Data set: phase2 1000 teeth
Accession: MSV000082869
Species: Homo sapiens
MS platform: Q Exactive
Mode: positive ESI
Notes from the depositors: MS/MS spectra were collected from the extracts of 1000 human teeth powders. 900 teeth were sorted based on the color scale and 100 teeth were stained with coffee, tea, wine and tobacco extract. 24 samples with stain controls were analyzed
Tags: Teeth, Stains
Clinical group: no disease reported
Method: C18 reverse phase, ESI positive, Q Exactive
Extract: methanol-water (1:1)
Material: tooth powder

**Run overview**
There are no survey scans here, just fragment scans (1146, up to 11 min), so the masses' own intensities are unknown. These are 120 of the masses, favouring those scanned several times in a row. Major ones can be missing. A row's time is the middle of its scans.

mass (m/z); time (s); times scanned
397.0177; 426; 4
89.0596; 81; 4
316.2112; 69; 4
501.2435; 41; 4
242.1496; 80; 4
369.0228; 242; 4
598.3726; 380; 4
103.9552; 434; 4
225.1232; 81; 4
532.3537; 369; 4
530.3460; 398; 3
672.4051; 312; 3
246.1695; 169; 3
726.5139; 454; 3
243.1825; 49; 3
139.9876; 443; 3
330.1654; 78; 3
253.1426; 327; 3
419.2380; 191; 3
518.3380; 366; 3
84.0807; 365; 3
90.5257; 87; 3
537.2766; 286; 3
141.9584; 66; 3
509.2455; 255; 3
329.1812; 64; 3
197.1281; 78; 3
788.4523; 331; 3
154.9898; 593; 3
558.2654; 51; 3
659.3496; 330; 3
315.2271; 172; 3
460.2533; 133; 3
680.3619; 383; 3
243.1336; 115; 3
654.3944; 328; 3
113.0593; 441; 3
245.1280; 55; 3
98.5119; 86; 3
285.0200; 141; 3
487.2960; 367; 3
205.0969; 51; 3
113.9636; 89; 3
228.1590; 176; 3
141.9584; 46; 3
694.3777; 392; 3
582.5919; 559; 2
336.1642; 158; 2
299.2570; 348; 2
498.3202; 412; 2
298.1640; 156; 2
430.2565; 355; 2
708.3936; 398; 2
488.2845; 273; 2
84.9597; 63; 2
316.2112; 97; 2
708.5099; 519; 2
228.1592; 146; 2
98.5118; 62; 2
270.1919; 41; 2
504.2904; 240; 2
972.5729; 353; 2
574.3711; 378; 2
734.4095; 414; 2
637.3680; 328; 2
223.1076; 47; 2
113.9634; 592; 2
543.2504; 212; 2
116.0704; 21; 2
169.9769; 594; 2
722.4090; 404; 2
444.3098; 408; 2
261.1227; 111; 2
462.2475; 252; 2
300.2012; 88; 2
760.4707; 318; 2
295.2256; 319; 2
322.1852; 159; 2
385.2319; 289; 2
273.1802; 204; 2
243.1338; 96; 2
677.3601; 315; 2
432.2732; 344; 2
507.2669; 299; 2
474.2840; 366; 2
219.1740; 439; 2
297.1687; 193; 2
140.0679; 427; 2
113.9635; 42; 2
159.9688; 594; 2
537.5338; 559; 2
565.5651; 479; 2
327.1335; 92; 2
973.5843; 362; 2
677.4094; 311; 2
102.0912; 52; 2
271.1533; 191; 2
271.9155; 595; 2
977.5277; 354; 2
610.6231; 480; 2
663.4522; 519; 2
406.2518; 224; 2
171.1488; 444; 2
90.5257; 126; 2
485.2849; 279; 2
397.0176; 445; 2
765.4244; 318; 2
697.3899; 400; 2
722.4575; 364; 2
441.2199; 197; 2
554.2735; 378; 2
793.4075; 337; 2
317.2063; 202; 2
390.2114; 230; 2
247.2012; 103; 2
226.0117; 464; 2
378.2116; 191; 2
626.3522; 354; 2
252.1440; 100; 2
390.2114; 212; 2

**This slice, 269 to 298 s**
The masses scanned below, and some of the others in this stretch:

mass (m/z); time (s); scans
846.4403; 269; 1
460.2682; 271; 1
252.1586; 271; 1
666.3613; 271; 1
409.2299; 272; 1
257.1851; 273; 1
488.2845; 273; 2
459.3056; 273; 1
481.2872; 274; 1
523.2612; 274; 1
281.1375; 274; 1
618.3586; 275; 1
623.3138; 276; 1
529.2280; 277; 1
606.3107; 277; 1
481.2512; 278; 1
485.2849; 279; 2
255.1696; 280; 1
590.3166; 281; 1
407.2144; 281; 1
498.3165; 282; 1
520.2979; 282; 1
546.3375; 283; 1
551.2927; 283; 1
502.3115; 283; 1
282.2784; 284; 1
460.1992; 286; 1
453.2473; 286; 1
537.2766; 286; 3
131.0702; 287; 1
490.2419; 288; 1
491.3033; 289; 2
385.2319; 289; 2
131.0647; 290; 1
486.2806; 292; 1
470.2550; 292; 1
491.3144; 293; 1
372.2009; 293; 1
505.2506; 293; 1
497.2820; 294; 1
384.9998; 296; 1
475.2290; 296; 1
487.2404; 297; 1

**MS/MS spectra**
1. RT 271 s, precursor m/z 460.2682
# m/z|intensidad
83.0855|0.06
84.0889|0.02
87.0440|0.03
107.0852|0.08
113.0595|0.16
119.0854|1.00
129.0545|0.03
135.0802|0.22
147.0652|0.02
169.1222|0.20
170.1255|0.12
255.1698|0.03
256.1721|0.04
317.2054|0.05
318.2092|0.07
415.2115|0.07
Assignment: [M+Na]+ of C25H35N5O2; best candidate, uncertain: N=C(N)c1ccc(OCCCC2CCN(CCCOc3ccc(C(=N)N)cc3)CC2)cc1. A better scan would help confirm this.
Structure candidates for C25H35N5O2 [M+Na]+, most likely first: N=C(N)c1ccc(OCCCC2CCN(CCCOc3ccc(C(=N)N)cc3)CC2)cc1 0.56; other 0.44
Peak formulas, by exact mass: 415.2115 = C23H28N4NaO2+ (C2H7N lost); 170.1255 = C6H17N3NaO+; 169.1222 = C10H17O2+; 135.0802 = C9H11O+; 119.0854 = C9H11+; 113.0595 = C6H9O2+; 107.0852 = C8H11+; 83.0855 = C6H11+

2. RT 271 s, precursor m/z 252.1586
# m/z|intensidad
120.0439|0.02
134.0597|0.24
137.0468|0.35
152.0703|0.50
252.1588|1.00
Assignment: The ion is C14H22NO3+. Likely class: Benzene and substituted derivatives.
Peak formulas, by exact mass: 252.1588 = precursor; 152.0703 = C8H10NO2+; 137.0468 = C7H7NO2+•; 134.0597 = C8H8NO+

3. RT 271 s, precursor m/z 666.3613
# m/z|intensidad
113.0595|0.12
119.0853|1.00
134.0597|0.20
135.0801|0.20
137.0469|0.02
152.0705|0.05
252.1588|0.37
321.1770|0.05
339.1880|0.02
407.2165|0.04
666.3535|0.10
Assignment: By mass alone: 152.0705 C8H10NO2+, 135.0801 C9H11O+, 119.0853 C9H11+, 113.0595 C6H9O2+. Ranked ion formulas (unconfirmed): C38H52NO9+ 0.40.

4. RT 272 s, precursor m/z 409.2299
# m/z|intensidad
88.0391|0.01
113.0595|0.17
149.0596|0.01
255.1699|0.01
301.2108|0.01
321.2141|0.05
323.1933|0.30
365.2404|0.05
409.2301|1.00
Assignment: Likely formula C19H34N2O6 ([M+Na]+, ion C19H34N2NaO6+). Likely class: Carboxylic acids and derivatives.
Peak formulas, by exact mass: 409.2301 = precursor; 365.2404 = C18H34N2NaO4+ (CO2 lost); 323.1933 = C15H28N2NaO4+ (C4H6O2 lost); 321.2141 = C16H30N2NaO3+ (C3H4O3 lost); 255.1699 = C13H23N2O3+; 113.0595 = C6H9O2+

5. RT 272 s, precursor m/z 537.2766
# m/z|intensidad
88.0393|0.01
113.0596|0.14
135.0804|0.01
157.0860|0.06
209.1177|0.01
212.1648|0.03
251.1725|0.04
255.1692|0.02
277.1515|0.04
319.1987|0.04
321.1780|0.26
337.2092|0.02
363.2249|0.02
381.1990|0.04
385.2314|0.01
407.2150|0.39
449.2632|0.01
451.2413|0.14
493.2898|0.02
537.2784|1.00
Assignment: By mass alone: 157.0860 C8H13O3+, 113.0596 C6H9O2+.

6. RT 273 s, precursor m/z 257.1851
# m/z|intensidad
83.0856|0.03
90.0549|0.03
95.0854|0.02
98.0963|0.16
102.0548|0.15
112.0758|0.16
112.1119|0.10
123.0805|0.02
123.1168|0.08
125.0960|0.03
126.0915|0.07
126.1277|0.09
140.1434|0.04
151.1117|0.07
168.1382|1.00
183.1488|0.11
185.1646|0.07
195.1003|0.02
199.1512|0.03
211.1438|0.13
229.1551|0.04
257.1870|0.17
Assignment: Likely formula C13H24N2O3 ([M+H]+, ion C13H25N2O3+).
Peak formulas, by exact mass: 257.1870 = precursor; 211.1438 = C11H19N2O2+ (C2H6O lost); 185.1646 = C10H21N2O+ (C3H4O2 lost); 183.1488 = C10H19N2O+ (C3H6O2 lost); 168.1382 = C10H18NO+ (C3H7NO2 lost); 151.1117 = C10H15O+; 126.1277 = C8H16N+; 126.0915 = C7H12NO+; 123.1168 = C9H15+; 112.1119 = C7H14N+; 112.0758 = C6H10NO+; 102.0548 = C4H8NO2+; 98.0963 = C6H12N+

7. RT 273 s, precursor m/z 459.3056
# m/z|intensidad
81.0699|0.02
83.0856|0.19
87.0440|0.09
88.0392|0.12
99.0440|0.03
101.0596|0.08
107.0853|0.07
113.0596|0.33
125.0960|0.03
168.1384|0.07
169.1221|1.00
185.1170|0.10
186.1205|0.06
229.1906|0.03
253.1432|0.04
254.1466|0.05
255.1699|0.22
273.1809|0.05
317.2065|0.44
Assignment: Tentative composition C23H43N2O7+.
Peak formulas, by exact mass: 317.2065 = C15H29N2O5+; 273.1809 = C13H25N2O4+; 255.1699 = C13H23N2O3+; 253.1432 = C14H21O4+; 185.1170 = C10H17O3+; 169.1221 = C10H17O2+; 168.1384 = C10H18NO+; 113.0596 = C6H9O2+; 107.0853 = C8H11+; 101.0596 = C5H9O2+; 88.0392 = C3H6NO2+; 87.0440 = C4H7O2+; 83.0856 = C6H11+

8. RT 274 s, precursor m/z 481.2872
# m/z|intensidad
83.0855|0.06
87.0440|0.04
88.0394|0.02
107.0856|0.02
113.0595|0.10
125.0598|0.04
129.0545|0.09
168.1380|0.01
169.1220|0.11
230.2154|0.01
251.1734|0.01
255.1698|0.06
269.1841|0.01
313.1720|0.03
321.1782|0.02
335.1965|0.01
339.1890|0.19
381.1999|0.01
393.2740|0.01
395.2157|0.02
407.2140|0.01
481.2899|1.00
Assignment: By mass alone: 168.1380 C10H18NO+, 129.0545 C6H9O3+, 125.0598 C7H9O2+, 113.0595 C6H9O2+, 107.0856 C8H11+, 88.0394 C3H6NO2+, 87.0440 C4H7O2+, 83.0855 C6H11+. Ranked ion formulas (unconfirmed): C23H42N2NaO7+ 0.16.

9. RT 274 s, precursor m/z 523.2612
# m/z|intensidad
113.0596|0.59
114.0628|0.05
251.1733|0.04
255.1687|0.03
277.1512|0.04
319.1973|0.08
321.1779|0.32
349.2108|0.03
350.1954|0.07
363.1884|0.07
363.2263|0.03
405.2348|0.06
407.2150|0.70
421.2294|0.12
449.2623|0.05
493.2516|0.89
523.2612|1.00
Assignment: Tentative composition C24H40N2NaO9+. Another ion of the same compound would help confirm this.
Peak formulas, by exact mass: 523.2612 = precursor; 493.2516 = C23H38N2NaO8+ (CH2O lost); 449.2623 = C22H38N2NaO6+ (C2H2O3 lost); 421.2294 = C20H34N2NaO6+; 407.2150 = C19H32N2NaO6+; 405.2348 = C20H34N2NaO5+; 363.1884 = C17H28N2NaO5+; 350.1954 = C19H28NO5+; 321.1779 = C15H26N2NaO4+; 319.1973 = C16H28N2NaO3+; 277.1512 = C13H22N2NaO3+; 251.1733 = C12H24N2NaO2+; 113.0596 = C6H9O2+

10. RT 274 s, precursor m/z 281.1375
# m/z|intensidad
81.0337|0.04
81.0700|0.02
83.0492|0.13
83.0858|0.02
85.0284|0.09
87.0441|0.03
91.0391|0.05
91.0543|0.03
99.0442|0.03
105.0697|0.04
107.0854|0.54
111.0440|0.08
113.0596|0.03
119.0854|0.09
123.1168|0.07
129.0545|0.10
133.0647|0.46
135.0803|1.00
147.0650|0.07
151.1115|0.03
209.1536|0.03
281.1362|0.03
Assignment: The ion is C15H21O5+.
Peak formulas, by exact mass: 281.1362 = precursor; 147.0650 = C6H11O4+; 135.0803 = C9H11O+; 133.0647 = C9H9O+; 129.0545 = C6H9O3+; 123.1168 = C9H15+; 119.0854 = C9H11+; 111.0440 = C6H7O2+; 107.0854 = C8H11+; 105.0697 = C8H9+; 91.0391 = C3H7O3+; 85.0284 = C4H5O2+; 83.0492 = C5H7O+; 81.0337 = C5H5O+

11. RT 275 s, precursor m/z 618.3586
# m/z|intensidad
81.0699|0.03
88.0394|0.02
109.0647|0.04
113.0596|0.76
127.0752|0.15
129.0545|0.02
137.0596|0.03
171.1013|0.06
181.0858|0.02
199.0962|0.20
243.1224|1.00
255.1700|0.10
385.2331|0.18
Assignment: Ranked ion formulas (unconfirmed): C27H57NO12P+ 0.64. If right, neutral C27H56NO12P, [M+H]+. If C27H57NO12P+: fragment formulas: 385.2331 C17H38O7P+, 243.1224 C12H19O5+, 199.0962 C10H15O4+, 171.1013 C9H15O3+, 127.0752 C7H11O2+, 113.0596 C6H9O2+, 109.0647 C7H9O+.

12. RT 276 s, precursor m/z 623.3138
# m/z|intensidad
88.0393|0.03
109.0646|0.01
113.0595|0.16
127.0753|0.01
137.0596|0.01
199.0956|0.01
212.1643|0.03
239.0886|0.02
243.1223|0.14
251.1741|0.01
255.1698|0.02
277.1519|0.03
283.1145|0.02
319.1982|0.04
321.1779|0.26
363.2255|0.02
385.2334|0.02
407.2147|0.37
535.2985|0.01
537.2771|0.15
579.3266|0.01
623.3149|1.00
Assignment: By mass alone: 113.0595 C6H9O2+, 88.0393 C3H6NO2+.

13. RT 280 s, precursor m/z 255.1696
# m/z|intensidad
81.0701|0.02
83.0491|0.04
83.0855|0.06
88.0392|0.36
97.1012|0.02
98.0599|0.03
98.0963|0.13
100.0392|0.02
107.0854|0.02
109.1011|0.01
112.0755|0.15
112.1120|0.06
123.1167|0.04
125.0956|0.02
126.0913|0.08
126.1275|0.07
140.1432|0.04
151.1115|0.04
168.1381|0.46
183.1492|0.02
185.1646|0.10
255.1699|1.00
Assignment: Likely formula C13H22N2O3 ([M+H]+, ion C13H23N2O3+).
Peak formulas, by exact mass: 255.1699 = precursor; 185.1646 = C10H21N2O+ (C3H2O2 lost); 183.1492 = C10H19N2O+ (C3H4O2 lost); 168.1381 = C10H18NO+ (C3H5NO2 lost); 151.1115 = C10H15O+; 140.1432 = C9H18N+; 126.1275 = C8H16N+; 126.0913 = C7H12NO+; 125.0956 = C8H13O+; 123.1167 = C9H15+; 112.1120 = C7H14N+; 112.0755 = C6H10NO+; 100.0392 = C4H6NO2+; 98.0963 = C6H12N+; 98.0599 = C5H8NO+; 97.1012 = C7H13+; 88.0392 = C3H6NO2+; 83.0855 = C6H11+; 83.0491 = C5H7O+; 81.0701 = C6H9+

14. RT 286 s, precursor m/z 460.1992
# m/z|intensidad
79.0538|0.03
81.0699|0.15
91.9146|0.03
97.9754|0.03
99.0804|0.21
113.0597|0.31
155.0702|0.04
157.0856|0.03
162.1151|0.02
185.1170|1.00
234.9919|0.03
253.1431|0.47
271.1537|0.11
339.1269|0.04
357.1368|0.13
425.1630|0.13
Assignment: Precursor loses H2O + NH3 to 425.1630. By mass alone: 113.0597 C6H9O2+, 99.0804 C6H11O+, 81.0699 C6H9+. Ranked ion formulas (unconfirmed): C21H34NO8S+ 0.40.

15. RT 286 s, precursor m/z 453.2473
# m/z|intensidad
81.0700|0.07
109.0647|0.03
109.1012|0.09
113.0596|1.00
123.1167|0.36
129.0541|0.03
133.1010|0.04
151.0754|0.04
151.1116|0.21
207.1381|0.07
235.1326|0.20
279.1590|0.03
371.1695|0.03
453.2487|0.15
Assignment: The ion is C24H37O8+.
Peak formulas, by exact mass: 453.2487 = precursor; 235.1326 = C14H19O3+; 207.1381 = C13H19O2+; 151.1116 = C10H15O+; 151.0754 = C9H11O2+; 133.1010 = C10H13+; 123.1167 = C9H15+; 113.0596 = C6H9O2+; 109.1012 = C8H13+; 81.0700 = C6H9+

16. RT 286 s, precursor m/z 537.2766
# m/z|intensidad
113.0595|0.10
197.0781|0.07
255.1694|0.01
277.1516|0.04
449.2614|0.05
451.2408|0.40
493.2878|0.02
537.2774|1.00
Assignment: Likely formula C25H42N2O9 ([M+Na]+, ion C25H42N2NaO9+). Likely class: Carboxylic acids and derivatives.
Peak formulas, by exact mass: 537.2774 = precursor; 493.2878 = C24H42N2NaO7+ (CO2 lost); 451.2408 = C21H36N2NaO7+ (C4H6O2 lost); 449.2614 = C22H38N2NaO6+ (C3H4O3 lost); 277.1516 = C13H22N2NaO3+; 197.0781 = C8H14NaO4+; 113.0595 = C6H9O2+

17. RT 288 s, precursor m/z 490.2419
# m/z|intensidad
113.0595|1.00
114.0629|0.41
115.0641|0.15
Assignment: Tentative composition C26H36NO8+.
Peak formulas, by exact mass: 113.0595 = C6H9O2+

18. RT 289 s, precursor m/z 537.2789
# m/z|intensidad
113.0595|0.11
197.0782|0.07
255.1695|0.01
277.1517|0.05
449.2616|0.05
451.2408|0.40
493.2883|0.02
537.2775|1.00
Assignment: Likely formula C25H42N2O9 ([M+Na]+, ion C25H42N2NaO9+).
Peak formulas, by exact mass: 537.2775 = precursor; 493.2883 = C24H42N2NaO7+ (CO2 lost); 451.2408 = C21H36N2NaO7+ (C4H6O2 lost); 449.2616 = C22H38N2NaO6+ (C3H4O3 lost); 277.1517 = C13H22N2NaO3+; 197.0782 = C8H14NaO4+; 113.0595 = C6H9O2+

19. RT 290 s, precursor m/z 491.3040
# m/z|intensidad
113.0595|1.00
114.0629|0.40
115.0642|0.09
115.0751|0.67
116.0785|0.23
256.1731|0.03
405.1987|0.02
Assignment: By mass alone: 115.0751 C6H11O2+, 113.0595 C6H9O2+.

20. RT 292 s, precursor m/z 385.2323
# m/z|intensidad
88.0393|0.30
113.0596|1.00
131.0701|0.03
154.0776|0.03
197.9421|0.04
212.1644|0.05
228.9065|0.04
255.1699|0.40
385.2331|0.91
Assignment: [M+H]+ of C19H32N2O6; a weak lead is C=C(C)C(=O)OCCOC(=O)NC1CC(C)(C)CC(C)(CNC(=O)OC)C1 or something close to it.
Structure candidates for C19H32N2O6 [M+H]+, most likely first: C=C(C)C(=O)OCCOC(=O)NC1CC(C)(C)CC(C)(CNC(=O)OC)C1 0.41; C=C(C)C(=O)OCCOC(=O)NCC1(C)CC(NC(=O)OC)CC(C)(C)C1 (in silico) 0.08; other 0.51
Peak formulas, by exact mass: 385.2331 = precursor; 255.1699 = C13H23N2O3+; 212.1644 = C12H22NO2+; 113.0596 = C6H9O2+; 88.0393 = C3H6NO2+

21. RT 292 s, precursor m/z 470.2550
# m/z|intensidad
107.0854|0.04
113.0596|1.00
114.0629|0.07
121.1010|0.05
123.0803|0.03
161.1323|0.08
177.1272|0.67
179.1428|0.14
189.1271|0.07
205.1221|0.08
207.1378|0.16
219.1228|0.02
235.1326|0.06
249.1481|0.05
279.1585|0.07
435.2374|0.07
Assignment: Tentative composition C27H36NO6+. Another ion of the same compound would help confirm this.
Peak formulas, by exact mass: 279.1585 = C16H23O4+; 249.1481 = C15H21O3+; 235.1326 = C14H19O3+; 207.1378 = C13H19O2+; 205.1221 = C13H17O2+; 189.1271 = C13H17O+; 179.1428 = C12H19O+; 177.1272 = C12H17O+; 161.1323 = C12H17+; 121.1010 = C9H13+; 113.0596 = C6H9O2+; 107.0854 = C8H11+

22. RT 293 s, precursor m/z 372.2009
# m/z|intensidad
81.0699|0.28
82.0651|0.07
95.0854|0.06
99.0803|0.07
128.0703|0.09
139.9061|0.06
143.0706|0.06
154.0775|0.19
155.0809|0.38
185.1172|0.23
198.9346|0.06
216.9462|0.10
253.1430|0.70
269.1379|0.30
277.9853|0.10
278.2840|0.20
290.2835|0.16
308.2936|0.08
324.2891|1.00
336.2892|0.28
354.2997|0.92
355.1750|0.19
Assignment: Precursor loses NH3 to 355.1750. By mass alone: 143.0706 C7H11O3+, 128.0703 C6H10NO2+, 99.0803 C6H11O+, 95.0854 C7H11+, 82.0651 C5H8N+, 81.0699 C6H9+.

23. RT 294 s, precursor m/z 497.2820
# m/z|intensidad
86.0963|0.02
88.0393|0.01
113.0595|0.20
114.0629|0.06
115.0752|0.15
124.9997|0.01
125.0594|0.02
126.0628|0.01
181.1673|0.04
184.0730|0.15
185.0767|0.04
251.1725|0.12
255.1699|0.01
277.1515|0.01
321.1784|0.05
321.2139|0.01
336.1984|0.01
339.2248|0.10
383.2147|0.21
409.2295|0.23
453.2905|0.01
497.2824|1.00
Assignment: By mass alone: 125.0594 C7H9O2+, 115.0752 C6H11O2+, 113.0595 C6H9O2+, 86.0963 C5H12N+.

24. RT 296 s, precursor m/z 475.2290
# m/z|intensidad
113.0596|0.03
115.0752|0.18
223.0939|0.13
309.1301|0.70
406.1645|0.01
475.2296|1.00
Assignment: Tentative composition C24H36NaO8+.
Peak formulas, by exact mass: 475.2296 = precursor; 309.1301 = C14H22NaO6+; 223.0939 = C10H16NaO4+; 115.0752 = C6H11O2+

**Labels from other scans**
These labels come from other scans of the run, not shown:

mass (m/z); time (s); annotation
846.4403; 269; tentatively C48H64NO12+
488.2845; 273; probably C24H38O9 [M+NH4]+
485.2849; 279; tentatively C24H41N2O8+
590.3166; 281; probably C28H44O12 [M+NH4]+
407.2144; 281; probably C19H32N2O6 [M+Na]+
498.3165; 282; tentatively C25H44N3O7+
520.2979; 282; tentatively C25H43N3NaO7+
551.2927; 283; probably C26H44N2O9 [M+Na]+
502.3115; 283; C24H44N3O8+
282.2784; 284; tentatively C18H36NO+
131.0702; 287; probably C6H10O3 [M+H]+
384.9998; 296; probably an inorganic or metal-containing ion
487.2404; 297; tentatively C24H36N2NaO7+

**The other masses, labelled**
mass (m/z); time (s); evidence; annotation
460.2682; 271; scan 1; tentatively N=C(N)c1ccc(OCCCC2CCN(CCCOc3ccc(C(=N)N)cc3)CC2)cc1, C25H35N5O2 [M+Na]+
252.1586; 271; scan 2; C14H22NO3+
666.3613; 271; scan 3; unassigned
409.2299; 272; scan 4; probably C19H34N2O6 [M+Na]+
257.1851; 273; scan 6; probably C13H24N2O3 [M+H]+
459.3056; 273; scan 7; tentatively C23H43N2O7+
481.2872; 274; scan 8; unassigned
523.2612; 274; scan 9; tentatively C24H40N2NaO9+
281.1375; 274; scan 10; C15H21O5+
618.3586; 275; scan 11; unassigned
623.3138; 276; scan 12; unassigned
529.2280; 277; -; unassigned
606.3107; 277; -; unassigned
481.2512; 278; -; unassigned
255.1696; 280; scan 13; probably C13H22N2O3 [M+H]+
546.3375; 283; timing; probably [M+NH4]+ of the molecule that gives 551.2927 (C26H44N2O9)
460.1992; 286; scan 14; unassigned
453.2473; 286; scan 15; C24H37O8+
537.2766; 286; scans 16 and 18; probably C25H42N2O9 [M+Na]+
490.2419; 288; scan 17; tentatively C26H36NO8+
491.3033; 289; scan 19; unassigned
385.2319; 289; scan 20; tentatively C=C(C)C(=O)OCCOC(=O)NC1CC(C)(C)CC(C)(CNC(=O)OC)C1 or an isomer, C19H32N2O6 [M+H]+, usually a lab contaminant
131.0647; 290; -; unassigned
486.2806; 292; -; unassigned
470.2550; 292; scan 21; tentatively C27H36NO6+
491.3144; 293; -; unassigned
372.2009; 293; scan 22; unassigned
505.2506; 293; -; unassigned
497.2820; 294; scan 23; unassigned
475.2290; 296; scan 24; tentatively C24H36NaO8+

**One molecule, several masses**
- At 283 s, 2 masses probably come from one molecule, C26H44N2O9: 551.2927 [M+Na]+ and 546.3375 [M+NH4]+.